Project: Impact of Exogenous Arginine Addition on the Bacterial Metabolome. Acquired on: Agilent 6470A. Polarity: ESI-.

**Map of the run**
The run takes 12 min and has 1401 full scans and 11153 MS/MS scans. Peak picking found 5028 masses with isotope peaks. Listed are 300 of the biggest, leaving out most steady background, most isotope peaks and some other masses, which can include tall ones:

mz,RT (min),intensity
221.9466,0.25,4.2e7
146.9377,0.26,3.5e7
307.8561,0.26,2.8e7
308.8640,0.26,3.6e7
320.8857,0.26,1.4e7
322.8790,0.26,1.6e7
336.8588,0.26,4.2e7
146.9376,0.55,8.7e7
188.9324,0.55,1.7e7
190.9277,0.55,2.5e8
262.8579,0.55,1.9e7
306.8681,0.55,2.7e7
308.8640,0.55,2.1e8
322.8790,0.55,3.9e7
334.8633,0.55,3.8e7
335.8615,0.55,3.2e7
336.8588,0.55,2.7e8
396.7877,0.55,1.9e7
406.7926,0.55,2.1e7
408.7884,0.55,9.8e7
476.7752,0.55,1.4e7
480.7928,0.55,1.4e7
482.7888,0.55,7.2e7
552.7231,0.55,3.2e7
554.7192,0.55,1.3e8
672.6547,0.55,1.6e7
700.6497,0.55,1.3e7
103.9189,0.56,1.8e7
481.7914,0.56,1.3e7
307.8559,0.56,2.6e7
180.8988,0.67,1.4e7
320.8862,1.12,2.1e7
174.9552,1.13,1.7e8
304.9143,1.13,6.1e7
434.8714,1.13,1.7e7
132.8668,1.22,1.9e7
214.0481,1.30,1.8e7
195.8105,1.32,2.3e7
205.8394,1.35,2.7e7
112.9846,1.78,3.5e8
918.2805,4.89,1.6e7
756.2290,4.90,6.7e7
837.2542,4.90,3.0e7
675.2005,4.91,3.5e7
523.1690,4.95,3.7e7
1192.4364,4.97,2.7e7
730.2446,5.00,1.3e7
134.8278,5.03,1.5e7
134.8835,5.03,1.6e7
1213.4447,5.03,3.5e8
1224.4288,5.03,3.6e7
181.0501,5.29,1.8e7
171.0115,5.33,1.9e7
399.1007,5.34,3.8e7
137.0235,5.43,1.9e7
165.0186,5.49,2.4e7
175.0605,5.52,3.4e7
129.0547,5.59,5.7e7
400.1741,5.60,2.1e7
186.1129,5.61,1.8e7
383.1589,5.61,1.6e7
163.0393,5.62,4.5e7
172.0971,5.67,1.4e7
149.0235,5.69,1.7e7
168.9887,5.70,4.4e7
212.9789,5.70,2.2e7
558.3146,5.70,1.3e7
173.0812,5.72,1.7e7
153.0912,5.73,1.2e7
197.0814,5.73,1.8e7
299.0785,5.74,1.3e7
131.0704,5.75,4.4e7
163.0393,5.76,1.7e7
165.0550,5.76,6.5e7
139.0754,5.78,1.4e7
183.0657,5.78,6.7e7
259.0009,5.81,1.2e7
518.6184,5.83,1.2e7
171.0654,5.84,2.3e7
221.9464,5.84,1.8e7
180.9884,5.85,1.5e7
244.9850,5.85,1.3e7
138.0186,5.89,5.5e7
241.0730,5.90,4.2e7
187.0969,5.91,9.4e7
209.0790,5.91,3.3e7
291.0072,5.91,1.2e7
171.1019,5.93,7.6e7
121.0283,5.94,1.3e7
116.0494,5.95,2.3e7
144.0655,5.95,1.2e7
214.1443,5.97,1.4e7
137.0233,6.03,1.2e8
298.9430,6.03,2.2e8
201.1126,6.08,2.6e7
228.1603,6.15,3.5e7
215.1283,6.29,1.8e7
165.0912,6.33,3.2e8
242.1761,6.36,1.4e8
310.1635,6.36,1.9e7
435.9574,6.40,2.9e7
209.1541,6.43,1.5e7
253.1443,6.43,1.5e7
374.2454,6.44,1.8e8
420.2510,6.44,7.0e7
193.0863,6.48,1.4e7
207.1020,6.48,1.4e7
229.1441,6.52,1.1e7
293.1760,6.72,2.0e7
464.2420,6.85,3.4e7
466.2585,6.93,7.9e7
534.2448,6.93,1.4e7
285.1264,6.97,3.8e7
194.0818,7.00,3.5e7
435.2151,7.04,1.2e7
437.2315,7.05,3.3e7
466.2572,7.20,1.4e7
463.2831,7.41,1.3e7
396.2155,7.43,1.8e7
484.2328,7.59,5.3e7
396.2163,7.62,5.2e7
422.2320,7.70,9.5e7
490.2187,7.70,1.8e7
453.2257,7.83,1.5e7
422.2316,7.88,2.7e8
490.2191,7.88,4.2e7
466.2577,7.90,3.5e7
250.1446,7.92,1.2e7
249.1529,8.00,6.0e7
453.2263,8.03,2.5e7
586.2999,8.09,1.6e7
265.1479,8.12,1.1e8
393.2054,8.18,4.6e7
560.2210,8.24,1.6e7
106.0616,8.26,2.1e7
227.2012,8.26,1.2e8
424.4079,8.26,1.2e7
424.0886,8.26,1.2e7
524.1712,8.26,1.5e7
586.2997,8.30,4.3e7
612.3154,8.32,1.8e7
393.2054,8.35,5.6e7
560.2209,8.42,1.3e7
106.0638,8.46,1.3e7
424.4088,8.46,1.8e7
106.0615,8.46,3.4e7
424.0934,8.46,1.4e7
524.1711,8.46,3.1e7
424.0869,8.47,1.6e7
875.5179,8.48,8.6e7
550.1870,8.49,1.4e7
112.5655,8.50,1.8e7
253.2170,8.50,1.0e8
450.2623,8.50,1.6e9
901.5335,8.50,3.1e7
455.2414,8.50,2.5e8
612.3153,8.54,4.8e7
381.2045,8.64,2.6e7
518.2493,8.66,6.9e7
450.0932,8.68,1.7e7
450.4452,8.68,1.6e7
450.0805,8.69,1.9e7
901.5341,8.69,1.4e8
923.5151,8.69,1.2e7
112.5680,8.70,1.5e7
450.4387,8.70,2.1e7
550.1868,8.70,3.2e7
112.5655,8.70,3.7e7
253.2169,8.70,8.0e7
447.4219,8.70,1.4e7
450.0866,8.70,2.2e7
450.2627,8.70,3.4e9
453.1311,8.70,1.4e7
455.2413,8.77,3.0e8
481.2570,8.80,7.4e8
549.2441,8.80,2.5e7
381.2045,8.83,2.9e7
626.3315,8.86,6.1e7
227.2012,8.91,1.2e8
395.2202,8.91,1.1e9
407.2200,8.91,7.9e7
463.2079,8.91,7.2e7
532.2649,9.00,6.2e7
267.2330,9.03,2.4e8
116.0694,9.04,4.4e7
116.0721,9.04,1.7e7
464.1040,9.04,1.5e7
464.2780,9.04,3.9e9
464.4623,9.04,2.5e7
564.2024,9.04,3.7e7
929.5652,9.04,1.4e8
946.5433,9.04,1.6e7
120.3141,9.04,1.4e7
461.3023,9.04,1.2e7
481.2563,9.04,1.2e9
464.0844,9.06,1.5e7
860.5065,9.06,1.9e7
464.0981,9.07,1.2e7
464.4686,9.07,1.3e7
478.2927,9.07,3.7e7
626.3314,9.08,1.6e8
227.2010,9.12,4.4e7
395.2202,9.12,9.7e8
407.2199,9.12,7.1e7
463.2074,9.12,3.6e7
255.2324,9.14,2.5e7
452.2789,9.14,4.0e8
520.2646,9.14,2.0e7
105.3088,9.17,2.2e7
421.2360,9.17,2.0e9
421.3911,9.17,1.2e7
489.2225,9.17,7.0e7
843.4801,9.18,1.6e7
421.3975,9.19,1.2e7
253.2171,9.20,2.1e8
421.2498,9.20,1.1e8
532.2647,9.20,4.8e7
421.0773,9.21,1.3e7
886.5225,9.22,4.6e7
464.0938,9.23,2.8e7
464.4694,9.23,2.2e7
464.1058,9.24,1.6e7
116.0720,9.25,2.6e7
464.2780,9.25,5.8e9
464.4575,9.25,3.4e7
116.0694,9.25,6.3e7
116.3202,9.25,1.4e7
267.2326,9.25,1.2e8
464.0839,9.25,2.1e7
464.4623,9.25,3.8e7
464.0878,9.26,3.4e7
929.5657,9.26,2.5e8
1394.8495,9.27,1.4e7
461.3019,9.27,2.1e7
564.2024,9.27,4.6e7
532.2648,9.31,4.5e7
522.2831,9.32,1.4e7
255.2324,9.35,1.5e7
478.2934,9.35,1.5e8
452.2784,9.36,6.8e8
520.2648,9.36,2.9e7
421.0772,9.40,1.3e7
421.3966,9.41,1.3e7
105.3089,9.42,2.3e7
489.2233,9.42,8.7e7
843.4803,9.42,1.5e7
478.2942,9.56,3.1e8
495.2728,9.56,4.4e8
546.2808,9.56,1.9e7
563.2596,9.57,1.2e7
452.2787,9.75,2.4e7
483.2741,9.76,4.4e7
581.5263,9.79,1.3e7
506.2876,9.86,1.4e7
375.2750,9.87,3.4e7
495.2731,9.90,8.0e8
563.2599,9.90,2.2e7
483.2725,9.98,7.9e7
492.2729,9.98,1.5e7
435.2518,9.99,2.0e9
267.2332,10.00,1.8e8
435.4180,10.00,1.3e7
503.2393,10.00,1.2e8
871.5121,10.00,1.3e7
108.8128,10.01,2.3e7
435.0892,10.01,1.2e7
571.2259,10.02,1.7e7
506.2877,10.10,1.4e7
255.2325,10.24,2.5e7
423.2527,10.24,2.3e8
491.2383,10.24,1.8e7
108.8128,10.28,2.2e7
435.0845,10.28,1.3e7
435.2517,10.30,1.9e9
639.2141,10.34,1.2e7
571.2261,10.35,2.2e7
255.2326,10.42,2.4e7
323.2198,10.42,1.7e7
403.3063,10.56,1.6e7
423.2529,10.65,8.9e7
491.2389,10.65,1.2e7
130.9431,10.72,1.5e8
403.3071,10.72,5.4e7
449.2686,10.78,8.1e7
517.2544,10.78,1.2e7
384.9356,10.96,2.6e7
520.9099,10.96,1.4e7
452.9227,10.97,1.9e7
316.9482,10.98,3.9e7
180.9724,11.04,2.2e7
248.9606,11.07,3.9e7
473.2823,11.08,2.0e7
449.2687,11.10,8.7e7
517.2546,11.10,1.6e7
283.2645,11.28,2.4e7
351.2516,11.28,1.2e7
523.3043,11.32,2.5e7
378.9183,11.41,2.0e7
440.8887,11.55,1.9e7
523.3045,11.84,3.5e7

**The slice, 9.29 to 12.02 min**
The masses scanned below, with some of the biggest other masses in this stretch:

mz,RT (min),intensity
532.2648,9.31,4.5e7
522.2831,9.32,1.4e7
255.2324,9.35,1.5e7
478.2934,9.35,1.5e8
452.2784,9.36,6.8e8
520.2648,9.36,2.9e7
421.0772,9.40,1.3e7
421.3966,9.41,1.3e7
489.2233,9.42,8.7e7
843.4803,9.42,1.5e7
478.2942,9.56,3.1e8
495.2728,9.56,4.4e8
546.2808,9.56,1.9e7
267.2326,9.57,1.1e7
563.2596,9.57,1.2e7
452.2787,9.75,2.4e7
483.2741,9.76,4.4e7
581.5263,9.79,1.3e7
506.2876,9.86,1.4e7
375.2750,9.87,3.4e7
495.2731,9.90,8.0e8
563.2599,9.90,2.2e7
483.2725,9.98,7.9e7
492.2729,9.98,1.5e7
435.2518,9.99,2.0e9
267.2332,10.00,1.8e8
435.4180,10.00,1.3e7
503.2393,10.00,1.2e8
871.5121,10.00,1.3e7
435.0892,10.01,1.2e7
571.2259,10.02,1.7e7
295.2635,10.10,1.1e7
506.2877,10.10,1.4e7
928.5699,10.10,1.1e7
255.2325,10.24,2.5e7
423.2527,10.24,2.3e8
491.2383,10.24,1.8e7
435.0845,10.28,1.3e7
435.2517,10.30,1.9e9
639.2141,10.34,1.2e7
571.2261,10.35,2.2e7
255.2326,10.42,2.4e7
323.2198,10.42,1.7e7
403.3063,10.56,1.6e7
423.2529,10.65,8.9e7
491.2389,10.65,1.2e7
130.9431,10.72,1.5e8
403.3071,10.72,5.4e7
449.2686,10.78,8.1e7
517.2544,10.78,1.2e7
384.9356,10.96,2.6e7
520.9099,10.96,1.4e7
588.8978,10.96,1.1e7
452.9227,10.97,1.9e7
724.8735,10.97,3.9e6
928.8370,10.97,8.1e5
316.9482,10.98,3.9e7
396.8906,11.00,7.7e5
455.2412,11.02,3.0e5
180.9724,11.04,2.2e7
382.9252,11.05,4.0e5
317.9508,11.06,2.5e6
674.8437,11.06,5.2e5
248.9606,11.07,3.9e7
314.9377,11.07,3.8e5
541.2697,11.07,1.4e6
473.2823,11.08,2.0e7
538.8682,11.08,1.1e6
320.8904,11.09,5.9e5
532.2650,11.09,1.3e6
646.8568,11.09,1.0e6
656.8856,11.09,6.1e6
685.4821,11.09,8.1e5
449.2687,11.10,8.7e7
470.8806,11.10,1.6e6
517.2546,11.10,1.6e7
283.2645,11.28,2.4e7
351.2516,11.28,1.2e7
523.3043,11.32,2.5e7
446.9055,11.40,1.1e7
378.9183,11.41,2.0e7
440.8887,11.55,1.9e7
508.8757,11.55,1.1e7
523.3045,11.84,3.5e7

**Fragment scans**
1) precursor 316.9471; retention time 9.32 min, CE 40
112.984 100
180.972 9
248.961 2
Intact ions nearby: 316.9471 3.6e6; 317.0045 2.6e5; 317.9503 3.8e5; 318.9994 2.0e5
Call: Probably not a sample metabolite as such: salt cluster ion, C5HO6F6Na2-.

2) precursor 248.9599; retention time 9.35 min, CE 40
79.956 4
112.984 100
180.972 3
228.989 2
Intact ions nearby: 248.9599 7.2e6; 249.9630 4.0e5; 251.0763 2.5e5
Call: Probably not a sample metabolite as such: salt cluster ion, C4O4F6Na-.

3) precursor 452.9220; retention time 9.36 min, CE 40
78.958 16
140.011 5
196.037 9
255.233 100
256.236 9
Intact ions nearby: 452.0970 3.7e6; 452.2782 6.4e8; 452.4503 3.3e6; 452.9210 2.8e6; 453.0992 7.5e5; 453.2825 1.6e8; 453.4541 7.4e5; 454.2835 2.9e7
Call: Reads as inorganic or metal-containing ion. This scan alone may not settle the call. The spectrum may be mixed.

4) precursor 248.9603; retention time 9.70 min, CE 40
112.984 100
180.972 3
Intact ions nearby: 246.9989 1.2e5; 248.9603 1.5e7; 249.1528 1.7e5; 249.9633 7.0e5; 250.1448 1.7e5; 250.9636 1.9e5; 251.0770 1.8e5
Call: Probably not a sample metabolite as such: salt cluster ion, C4O4F6Na-.

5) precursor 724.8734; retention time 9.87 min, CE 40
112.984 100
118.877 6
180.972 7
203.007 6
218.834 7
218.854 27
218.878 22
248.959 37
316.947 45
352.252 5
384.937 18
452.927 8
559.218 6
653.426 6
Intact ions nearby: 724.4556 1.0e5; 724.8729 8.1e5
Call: Probably not a sample metabolite as such: salt cluster ion, C11H7O18F6Na8-.

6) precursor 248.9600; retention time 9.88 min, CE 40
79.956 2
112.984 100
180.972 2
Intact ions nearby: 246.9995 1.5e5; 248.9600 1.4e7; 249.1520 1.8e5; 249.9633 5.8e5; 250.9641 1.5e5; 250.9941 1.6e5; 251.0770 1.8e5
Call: Probably not a sample metabolite as such: salt cluster ion, C4O4F6Na-.

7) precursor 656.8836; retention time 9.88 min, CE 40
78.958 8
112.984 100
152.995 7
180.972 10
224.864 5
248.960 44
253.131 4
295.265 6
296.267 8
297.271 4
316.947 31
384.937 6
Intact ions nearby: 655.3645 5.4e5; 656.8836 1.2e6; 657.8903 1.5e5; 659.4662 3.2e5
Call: Reads as inorganic or metal-containing ion.

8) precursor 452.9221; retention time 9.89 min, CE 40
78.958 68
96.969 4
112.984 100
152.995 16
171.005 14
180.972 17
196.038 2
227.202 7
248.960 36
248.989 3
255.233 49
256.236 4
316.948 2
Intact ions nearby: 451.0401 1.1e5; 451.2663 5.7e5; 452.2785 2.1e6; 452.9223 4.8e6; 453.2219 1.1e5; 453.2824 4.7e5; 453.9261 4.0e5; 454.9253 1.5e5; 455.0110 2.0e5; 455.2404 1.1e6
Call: Reads as inorganic or metal-containing ion.

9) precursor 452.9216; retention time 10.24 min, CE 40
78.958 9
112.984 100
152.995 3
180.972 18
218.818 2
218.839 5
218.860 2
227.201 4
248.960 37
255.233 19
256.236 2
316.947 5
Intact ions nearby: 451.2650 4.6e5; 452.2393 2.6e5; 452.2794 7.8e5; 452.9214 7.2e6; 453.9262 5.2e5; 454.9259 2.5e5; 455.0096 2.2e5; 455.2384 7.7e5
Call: Reads as inorganic or metal-containing ion.

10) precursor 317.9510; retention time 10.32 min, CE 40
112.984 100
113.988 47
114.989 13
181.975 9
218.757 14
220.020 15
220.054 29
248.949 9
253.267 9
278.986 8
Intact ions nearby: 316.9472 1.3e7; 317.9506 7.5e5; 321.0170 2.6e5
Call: Reads as inorganic or metal-containing ion.

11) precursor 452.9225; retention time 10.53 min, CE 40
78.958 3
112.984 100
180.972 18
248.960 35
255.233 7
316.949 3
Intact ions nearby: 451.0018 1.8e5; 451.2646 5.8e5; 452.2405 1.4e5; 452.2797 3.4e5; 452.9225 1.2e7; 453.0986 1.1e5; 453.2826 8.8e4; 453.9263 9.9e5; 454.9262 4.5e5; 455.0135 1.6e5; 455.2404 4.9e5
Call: Reads as inorganic or metal-containing ion.

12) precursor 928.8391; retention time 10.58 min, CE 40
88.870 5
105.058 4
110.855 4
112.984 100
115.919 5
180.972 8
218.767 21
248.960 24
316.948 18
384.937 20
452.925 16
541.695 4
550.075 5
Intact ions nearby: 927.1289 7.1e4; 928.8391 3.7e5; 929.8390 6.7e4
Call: Probably not a sample metabolite as such: salt cluster ion, C14H10O24F6Na11-.

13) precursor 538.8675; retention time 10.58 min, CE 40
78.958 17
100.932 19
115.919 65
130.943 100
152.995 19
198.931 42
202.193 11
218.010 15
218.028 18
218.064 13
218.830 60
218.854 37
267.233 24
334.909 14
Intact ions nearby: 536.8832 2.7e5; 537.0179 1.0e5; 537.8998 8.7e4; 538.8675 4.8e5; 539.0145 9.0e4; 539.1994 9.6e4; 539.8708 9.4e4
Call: Reads as inorganic or metal-containing ion.

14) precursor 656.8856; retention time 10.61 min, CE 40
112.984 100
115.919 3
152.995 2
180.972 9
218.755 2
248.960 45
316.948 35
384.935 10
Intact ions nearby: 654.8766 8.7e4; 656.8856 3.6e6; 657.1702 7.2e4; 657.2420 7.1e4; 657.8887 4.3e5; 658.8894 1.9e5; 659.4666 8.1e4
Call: Reads as inorganic or metal-containing ion.

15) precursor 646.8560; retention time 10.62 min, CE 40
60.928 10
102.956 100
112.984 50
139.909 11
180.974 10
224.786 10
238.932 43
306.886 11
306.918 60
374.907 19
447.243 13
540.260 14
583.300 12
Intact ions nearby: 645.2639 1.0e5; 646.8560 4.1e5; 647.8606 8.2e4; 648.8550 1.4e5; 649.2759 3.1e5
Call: Reads as inorganic or metal-containing ion.

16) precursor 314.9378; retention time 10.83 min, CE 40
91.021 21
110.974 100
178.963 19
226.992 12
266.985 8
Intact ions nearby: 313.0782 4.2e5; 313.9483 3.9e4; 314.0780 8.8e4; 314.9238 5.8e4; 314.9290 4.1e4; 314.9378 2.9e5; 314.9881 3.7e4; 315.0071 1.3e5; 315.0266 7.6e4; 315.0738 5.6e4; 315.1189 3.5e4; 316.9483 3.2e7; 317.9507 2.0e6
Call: Reads as inorganic or metal-containing ion. The spectrum may be mixed.

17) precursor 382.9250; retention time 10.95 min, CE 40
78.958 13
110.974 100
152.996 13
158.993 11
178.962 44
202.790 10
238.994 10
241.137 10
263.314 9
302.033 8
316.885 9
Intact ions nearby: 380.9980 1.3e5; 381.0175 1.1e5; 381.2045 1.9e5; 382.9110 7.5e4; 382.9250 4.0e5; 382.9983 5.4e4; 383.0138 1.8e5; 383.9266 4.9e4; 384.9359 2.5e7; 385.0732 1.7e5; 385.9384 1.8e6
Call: Reads as inorganic or metal-containing ion. This scan alone may not settle the call.

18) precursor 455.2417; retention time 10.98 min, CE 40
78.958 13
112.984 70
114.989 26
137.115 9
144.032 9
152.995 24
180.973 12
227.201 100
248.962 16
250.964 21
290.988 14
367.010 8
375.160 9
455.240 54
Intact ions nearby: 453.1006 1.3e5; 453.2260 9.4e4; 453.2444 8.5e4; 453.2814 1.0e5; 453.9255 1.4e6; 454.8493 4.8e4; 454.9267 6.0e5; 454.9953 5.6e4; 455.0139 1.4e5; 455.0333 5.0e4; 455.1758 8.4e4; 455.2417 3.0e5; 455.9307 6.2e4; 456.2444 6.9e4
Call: Composition C20H40O9P-; not identified further. The spectrum may be mixed.

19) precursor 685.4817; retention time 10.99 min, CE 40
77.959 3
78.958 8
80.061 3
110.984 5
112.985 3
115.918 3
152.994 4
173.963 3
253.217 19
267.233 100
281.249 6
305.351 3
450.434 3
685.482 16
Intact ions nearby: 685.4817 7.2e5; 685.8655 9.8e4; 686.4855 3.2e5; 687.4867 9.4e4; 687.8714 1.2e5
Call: Likely formula C38H71O8P ([M-H]-, ion C38H70O8P-).
Peak formulas, by exact mass:
- 685.482 C38H70O8P- precursor
- 281.249 C18H33O2-
- 267.233 C17H31O2-
- 253.217 C16H29O2-
- 110.984 CH4O4P-
- 78.958 O3P-
Chance of each structure for C38H71O8P [M-H]-:
- 0.11 CCCCCCCC=CCCCCCCCC(=O)OCC(COP(=O)(O)OC)OC(=O)CCCCCCCC=CCCCCCCC
- 0.06 CCCCCCC=CCCCCCCCC(=O)OCC(COP(=O)(O)OCC)OC(=O)CCCCCCCC=CCCCCCCC
- 0.83 other

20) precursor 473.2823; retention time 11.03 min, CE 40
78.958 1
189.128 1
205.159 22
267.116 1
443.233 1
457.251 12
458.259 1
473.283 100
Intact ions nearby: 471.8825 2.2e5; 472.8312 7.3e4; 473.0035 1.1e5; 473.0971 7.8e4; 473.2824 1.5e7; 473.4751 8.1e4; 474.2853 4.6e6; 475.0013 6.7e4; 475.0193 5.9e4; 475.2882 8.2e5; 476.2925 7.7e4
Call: Likely formula C28H43O4P ([M-H]-, ion C28H42O4P-).
Peak formulas, by exact mass:
- 473.283 C28H42O4P- precursor
- 457.251 C27H38O4P- loss of CH4
- 443.233 C26H36O4P- loss of C2H6
- 205.159 C14H21O-
- 78.958 O3P-
Chance of each structure for C28H43O4P [M-H]-:
- 0.44 bis(2,4-ditert-butylphenyl) hydrogen phosphate, CC(C)(C)c1ccc(OP(=O)(O)Oc2ccc(C(C)(C)C)cc2C(C)(C)C)c(C(C)(C)C)c1
- 0.11 bis(3,5-ditert-butyl-4-hydroxyphenyl)phosphinic acid, CC(C)(C)c1cc(P(=O)(O)c2cc(C(C)(C)C)c(O)c(C(C)(C)C)c2)cc(C(C)(C)C)c1O
- 0.04 bis(3,5-ditert-butylphenyl) hydrogen phosphate, CC(C)(C)c1cc(OP(=O)(O)Oc2cc(C(C)(C)C)cc(C(C)(C)C)c2)cc(C(C)(C)C)c1
- 0.41 other

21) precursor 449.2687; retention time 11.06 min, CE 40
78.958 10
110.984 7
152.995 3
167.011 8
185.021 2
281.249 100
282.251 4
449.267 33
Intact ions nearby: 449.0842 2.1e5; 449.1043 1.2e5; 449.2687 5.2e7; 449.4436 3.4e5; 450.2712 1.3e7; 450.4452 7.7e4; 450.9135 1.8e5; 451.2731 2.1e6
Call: Likely formula C22H43O7P ([M-H]-, ion C22H42O7P-).
Peak formulas, by exact mass:
- 449.267 C22H42O7P- precursor
- 281.249 C18H33O2- loss of C4H9O5P
- 167.011 C4H8O5P-
- 110.984 CH4O4P-
- 78.958 O3P-
Chance of each structure for C22H43O7P [M-H]-:
- 0.47 CCCCCCCCC=CCCCCCCCC(=O)OCC(O)COP(=O)(O)OC
- 0.17 CCCCCCCCC=CCCCCCCCC(=O)OC(CO)COP(=O)(O)OC
- 0.04 (2-methoxy-3-phosphonooxypropyl) (Z)-octadec-9-enoate, CCCCCCCCC=CCCCCCCCC(=O)OCC(COP(=O)(O)O)OC
- 0.32 other

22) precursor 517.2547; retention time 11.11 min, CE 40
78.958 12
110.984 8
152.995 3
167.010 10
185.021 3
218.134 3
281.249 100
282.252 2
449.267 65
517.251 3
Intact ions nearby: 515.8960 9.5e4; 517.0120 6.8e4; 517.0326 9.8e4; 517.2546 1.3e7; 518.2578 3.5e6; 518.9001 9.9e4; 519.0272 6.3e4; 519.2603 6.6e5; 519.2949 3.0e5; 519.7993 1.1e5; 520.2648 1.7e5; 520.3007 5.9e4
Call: Appears at about the same time as scan 21, and the two masses fit one molecule, C22H43O7P, as [M-H]- there and [M-H+HCOONa]- here. The ion is then C23H43NaO9P-.
Peak formulas, by exact mass:
- 517.251 C23H43NaO9P- precursor
- 281.249 C18H33O2-
- 78.958 O3P-

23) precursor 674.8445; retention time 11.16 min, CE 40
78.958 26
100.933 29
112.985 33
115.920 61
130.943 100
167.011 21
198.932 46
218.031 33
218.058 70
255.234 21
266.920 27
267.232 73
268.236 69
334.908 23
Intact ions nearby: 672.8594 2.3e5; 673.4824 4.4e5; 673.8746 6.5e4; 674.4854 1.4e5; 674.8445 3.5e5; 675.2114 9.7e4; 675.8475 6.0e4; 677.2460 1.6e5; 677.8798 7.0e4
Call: Reads as inorganic or metal-containing ion.

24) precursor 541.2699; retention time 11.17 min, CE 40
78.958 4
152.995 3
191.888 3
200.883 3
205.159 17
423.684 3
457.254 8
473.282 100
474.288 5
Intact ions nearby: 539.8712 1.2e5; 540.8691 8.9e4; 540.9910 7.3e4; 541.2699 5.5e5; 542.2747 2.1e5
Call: Comes out with scan 20, and together they fit one molecule, C28H43O4P, as [M-H]- there and [M-H+HCOONa]- here. The ion is then C29H43NaO6P-.
Peak formulas, by exact mass:
- 205.159 C14H21O-
- 78.958 O3P-

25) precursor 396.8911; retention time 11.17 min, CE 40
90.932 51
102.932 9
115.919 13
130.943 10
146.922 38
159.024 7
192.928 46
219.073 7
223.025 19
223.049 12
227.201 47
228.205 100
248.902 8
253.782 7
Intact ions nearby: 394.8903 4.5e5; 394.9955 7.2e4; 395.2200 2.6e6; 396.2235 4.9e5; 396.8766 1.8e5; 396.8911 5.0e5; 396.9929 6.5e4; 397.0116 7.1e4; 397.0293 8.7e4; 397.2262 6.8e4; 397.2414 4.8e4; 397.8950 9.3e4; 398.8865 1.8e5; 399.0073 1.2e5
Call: Reads as inorganic or metal-containing ion. This scan alone may not settle the call. The spectrum may be mixed.

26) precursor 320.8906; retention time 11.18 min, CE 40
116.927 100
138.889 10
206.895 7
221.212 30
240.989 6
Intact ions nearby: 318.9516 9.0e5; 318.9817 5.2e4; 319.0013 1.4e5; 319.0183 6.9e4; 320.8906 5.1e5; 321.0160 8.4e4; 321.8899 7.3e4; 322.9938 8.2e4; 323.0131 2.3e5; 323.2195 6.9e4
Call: Reads as inorganic or metal-containing ion.

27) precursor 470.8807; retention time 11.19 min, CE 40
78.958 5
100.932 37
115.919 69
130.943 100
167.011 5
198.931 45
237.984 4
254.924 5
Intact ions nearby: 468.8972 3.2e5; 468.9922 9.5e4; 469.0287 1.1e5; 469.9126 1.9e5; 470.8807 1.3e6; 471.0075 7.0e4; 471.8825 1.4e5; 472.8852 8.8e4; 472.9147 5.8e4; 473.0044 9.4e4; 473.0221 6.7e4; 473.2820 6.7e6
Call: Reads as inorganic or metal-containing ion.

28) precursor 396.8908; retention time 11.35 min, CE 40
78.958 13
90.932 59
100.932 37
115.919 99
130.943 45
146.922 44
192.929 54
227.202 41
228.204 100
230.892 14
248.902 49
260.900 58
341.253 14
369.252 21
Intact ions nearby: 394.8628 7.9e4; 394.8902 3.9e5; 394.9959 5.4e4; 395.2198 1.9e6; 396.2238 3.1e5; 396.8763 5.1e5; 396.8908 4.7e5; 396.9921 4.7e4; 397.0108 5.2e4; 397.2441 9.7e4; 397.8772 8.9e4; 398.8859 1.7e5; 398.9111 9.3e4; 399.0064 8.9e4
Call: Reads as inorganic or metal-containing ion. The spectrum may be mixed.

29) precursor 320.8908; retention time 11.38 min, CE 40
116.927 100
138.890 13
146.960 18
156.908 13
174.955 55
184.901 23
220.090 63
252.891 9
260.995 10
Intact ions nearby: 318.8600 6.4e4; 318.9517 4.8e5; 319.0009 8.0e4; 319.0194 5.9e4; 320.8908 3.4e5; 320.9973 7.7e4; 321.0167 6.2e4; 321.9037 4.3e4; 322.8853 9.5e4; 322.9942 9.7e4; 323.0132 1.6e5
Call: Reads as inorganic or metal-containing ion.

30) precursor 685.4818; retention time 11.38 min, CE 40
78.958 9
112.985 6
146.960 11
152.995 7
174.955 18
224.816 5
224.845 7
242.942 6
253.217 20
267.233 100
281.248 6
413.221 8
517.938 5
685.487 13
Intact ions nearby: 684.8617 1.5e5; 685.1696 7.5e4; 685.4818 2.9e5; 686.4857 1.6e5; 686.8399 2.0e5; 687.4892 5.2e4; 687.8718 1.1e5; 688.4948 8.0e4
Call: Likely formula C38H71O8P ([M-H]-, ion C38H70O8P-).
Peak formulas, by exact mass:
- 281.248 C18H33O2-
- 267.233 C17H31O2-
- 253.217 C16H29O2-
- 152.995 C3H6O5P-
- 78.958 O3P-
Chance of each structure for C38H71O8P [M-H]-:
- 0.06 CCCCCCCC=CCCCCCCCC(=O)OCC(COP(=O)(O)OC)OC(=O)CCCCCCCC=CCCCCCCC
- 0.94 other

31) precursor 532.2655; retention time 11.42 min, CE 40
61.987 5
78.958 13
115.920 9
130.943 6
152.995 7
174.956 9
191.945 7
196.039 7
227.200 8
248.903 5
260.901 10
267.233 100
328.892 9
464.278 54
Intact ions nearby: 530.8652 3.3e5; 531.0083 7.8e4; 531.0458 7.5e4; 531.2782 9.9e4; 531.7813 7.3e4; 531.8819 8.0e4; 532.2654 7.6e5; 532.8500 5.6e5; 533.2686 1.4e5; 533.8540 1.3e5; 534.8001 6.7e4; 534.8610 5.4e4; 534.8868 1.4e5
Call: Tentatively the lipid LPE 17:1 (C22H44NO7P, [M-H+HCOONa]-). This ion alone may not settle the call.
Peak formulas, by exact mass:
- 267.233 C17H31O2-
- 227.200 C14H27O2-
- 78.958 O3P-

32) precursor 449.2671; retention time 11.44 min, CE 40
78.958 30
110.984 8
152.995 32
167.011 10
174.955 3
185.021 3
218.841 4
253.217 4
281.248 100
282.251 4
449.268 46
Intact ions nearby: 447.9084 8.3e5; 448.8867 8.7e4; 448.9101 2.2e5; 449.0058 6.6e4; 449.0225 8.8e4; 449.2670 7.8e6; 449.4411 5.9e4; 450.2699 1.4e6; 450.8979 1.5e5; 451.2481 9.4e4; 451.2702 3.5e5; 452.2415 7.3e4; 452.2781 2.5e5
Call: Likely formula C22H43O7P ([M-H]-, ion C22H42O7P-).
Peak formulas, by exact mass:
- 449.268 C22H42O7P- precursor
- 281.248 C18H33O2- loss of C4H9O5P
- 167.011 C4H8O5P-
- 152.995 C3H6O5P-
- 110.984 CH4O4P-
- 78.958 O3P-
Chance of each structure for C22H43O7P [M-H]-:
- 0.52 CCCCCCCCC=CCCCCCCCC(=O)OCC(O)COP(=O)(O)OC
- 0.07 (2-methoxy-3-phosphonooxypropyl) (Z)-octadec-9-enoate, CCCCCCCCC=CCCCCCCCC(=O)OCC(COP(=O)(O)O)OC
- 0.05 CCCCCCCCC=CCCCCCCCC(=O)OC(CO)COP(=O)(O)OC
- 0.36 other

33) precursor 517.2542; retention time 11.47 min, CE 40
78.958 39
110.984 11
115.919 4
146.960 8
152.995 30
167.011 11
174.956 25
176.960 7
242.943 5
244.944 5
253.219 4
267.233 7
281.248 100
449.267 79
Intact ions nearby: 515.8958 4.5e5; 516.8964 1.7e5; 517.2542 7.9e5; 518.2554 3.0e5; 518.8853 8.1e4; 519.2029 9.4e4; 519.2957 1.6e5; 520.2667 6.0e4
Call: This mass peaks at the same time as that of scan 21, and the two masses fit one molecule, C22H43O7P, as [M-H]- there and [M-H+HCOONa]- here. Going by this scan only: Tentatively the lipid LPG 17:1 (C23H45O9P, [M+Na-2H]-). This ion alone may not settle the call.
Peak formulas, by exact mass:
- 281.248 C18H33O2-
- 267.233 C17H31O2-
- 78.958 O3P-

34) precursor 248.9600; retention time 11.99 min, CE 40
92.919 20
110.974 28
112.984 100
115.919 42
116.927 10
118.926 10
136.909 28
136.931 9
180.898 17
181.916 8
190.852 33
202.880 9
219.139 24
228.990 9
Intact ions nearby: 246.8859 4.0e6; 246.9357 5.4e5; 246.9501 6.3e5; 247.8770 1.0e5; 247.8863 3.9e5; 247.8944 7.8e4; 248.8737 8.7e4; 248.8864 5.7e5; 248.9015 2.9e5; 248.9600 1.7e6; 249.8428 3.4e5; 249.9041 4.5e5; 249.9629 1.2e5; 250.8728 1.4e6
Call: Reads as inorganic or metal-containing ion.

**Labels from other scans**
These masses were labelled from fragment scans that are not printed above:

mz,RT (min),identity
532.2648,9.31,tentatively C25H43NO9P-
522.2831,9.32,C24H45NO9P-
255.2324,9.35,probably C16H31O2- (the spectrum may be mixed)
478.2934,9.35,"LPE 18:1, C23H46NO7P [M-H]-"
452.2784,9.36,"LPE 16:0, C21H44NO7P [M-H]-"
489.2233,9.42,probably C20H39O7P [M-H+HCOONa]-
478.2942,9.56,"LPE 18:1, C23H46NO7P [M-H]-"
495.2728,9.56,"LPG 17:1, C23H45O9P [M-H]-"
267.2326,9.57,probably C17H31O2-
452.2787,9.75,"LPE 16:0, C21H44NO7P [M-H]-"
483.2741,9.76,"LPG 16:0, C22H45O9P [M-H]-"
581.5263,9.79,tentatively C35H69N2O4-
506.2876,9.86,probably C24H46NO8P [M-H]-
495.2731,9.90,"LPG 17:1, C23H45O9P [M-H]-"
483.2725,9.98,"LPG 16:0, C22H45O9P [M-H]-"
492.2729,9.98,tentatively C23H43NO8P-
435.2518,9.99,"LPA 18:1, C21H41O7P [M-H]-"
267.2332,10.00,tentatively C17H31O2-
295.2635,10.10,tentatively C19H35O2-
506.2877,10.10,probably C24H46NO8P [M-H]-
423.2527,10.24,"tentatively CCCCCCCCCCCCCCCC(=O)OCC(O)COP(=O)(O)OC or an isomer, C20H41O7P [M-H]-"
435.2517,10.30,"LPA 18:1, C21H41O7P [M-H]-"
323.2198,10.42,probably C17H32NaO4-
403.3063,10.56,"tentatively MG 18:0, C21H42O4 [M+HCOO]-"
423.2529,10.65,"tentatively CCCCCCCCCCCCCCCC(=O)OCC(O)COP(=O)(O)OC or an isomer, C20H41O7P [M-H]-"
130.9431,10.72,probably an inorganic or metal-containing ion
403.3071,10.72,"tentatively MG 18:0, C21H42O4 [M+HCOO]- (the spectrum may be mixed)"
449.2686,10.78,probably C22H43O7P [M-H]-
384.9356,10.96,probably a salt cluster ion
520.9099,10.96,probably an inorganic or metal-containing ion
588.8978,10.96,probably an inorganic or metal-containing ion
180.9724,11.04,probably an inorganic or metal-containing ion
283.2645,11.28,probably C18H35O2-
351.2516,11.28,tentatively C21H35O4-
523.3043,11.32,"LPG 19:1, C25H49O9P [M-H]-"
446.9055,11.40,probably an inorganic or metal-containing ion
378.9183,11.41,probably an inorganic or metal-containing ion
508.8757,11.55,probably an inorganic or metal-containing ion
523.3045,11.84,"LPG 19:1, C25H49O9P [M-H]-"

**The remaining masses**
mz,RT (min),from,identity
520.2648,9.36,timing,probably [M-H+HCOONa]- of the molecule that gives 452.2784 (LPE 16:0)
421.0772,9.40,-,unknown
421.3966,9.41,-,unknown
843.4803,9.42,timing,probably [2M-H]- of the molecule that gives 489.2233 (C20H39O7P)
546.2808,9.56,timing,probably [M-H+HCOONa]- of the molecule that gives 478.2942 (LPE 18:1)
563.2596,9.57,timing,probably [M-H+HCOONa]- of the molecule that gives 495.2728 (LPG 17:1)
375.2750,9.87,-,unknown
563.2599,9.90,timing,probably [M-H+HCOONa]- of the molecule that gives 495.2731 (LPG 17:1)
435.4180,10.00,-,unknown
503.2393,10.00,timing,probably [M-H+HCOONa]- of the molecule that gives 435.2518 (LPA 18:1)
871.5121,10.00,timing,probably [2M-H]- of the molecule that gives 435.2518 (LPA 18:1)
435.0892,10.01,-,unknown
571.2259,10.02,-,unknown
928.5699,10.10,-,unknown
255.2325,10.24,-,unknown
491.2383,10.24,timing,probably [M-H+HCOONa]- of the molecule that gives 423.2527 (tentatively CCCCCCCCCCCCCCCC(=O)OCC(O)COP(=O)(O)OC or an isomer)
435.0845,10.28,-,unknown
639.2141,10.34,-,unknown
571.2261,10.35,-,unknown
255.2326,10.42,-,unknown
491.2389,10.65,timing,probably [M-H+HCOONa]- of the molecule that gives 423.2529 (tentatively CCCCCCCCCCCCCCCC(=O)OCC(O)COP(=O)(O)OC or an isomer)
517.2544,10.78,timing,probably [M-H+HCOONa]- of the molecule that gives 449.2686 (C22H43O7P)
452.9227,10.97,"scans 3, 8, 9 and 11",probably an inorganic or metal-containing ion
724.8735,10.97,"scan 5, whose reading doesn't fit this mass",unknown
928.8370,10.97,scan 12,probably a salt cluster ion
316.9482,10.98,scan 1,probably a salt cluster ion
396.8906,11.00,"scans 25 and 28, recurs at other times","probably an inorganic or metal-containing ion (perhaps background, or a peak's tail)"
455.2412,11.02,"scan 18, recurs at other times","probably C20H40O9P- (the spectrum may be mixed) (perhaps background, or a peak's tail)"
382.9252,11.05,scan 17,probably an inorganic or metal-containing ion
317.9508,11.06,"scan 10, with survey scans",probably an isotope peak of 316.9482
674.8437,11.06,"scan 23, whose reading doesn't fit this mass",unknown
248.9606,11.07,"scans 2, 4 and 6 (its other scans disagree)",probably a salt cluster ion
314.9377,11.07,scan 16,probably an inorganic or metal-containing ion
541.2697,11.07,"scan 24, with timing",probably [M-H+HCOONa]- of the molecule that gives 473.2823 (C28H43O4P)
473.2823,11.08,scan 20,probably C28H43O4P [M-H]-
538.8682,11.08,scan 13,probably an inorganic or metal-containing ion
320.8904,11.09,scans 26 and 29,probably an inorganic or metal-containing ion
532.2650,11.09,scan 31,"tentatively LPE 17:1, C22H44NO7P [M-H+HCOONa]-, often an added standard"
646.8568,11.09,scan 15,probably an inorganic or metal-containing ion
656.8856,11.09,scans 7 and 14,probably an inorganic or metal-containing ion
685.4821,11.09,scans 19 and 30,probably C38H71O8P [M-H]-
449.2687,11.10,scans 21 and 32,probably C22H43O7P [M-H]-
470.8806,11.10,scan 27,probably an inorganic or metal-containing ion
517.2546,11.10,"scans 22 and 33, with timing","tentatively LPG 17:1, C23H45O9P [M+Na-2H]-, though it may just be [M-H+HCOONa]- of the molecule that gives 449.2687 (C22H43O7P)"
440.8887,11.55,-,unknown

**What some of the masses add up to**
- At 9.36 min, 2 masses probably come from one molecule, LPE 16:0 (C21H44NO7P): 452.2784 [M-H]- and 520.2648 [M-H+HCOONa]-.
- At 9.42 min, 2 masses probably come from one molecule, C20H39O7P: 489.2233 [M-H+HCOONa]- and 843.4803 [2M-H]-.
- At 9.56 min, 2 masses probably come from one molecule, LPG 17:1 (C23H45O9P): 495.2728 [M-H]- and 563.2596 [M-H+HCOONa]-.
- At 9.56 min, 2 masses probably come from one molecule, LPE 18:1 (C23H46NO7P): 478.2942 [M-H]- and 546.2808 [M-H+HCOONa]-.
- At 9.90 min, 2 masses probably come from one molecule, LPG 17:1 (C23H45O9P): 495.2731 [M-H]- and 563.2599 [M-H+HCOONa]-.
- At 9.99 min, 3 masses probably come from one molecule, LPA 18:1 (C21H41O7P): 435.2518 [M-H]-, 503.2393 [M-H+HCOONa]- and 871.5121 [2M-H]-.
- At 10.24 min, 2 masses probably come from one molecule, tentatively CCCCCCCCCCCCCCCC(=O)OCC(O)COP(=O)(O)OC or an isomer (C20H41O7P): 423.2527 [M-H]- and 491.2383 [M-H+HCOONa]-.
- At 10.65 min, 2 masses probably come from one molecule, tentatively CCCCCCCCCCCCCCCC(=O)OCC(O)COP(=O)(O)OC or an isomer (C20H41O7P): 423.2529 [M-H]- and 491.2389 [M-H+HCOONa]-.
- At 10.78 min, 2 masses probably come from one molecule, C22H43O7P: 449.2686 [M-H]- and 517.2544 [M-H+HCOONa]-.
- At 11.08 min, 2 masses probably come from one molecule, C28H43O4P: 473.2823 [M-H]- and 541.2697 [M-H+HCOONa]-.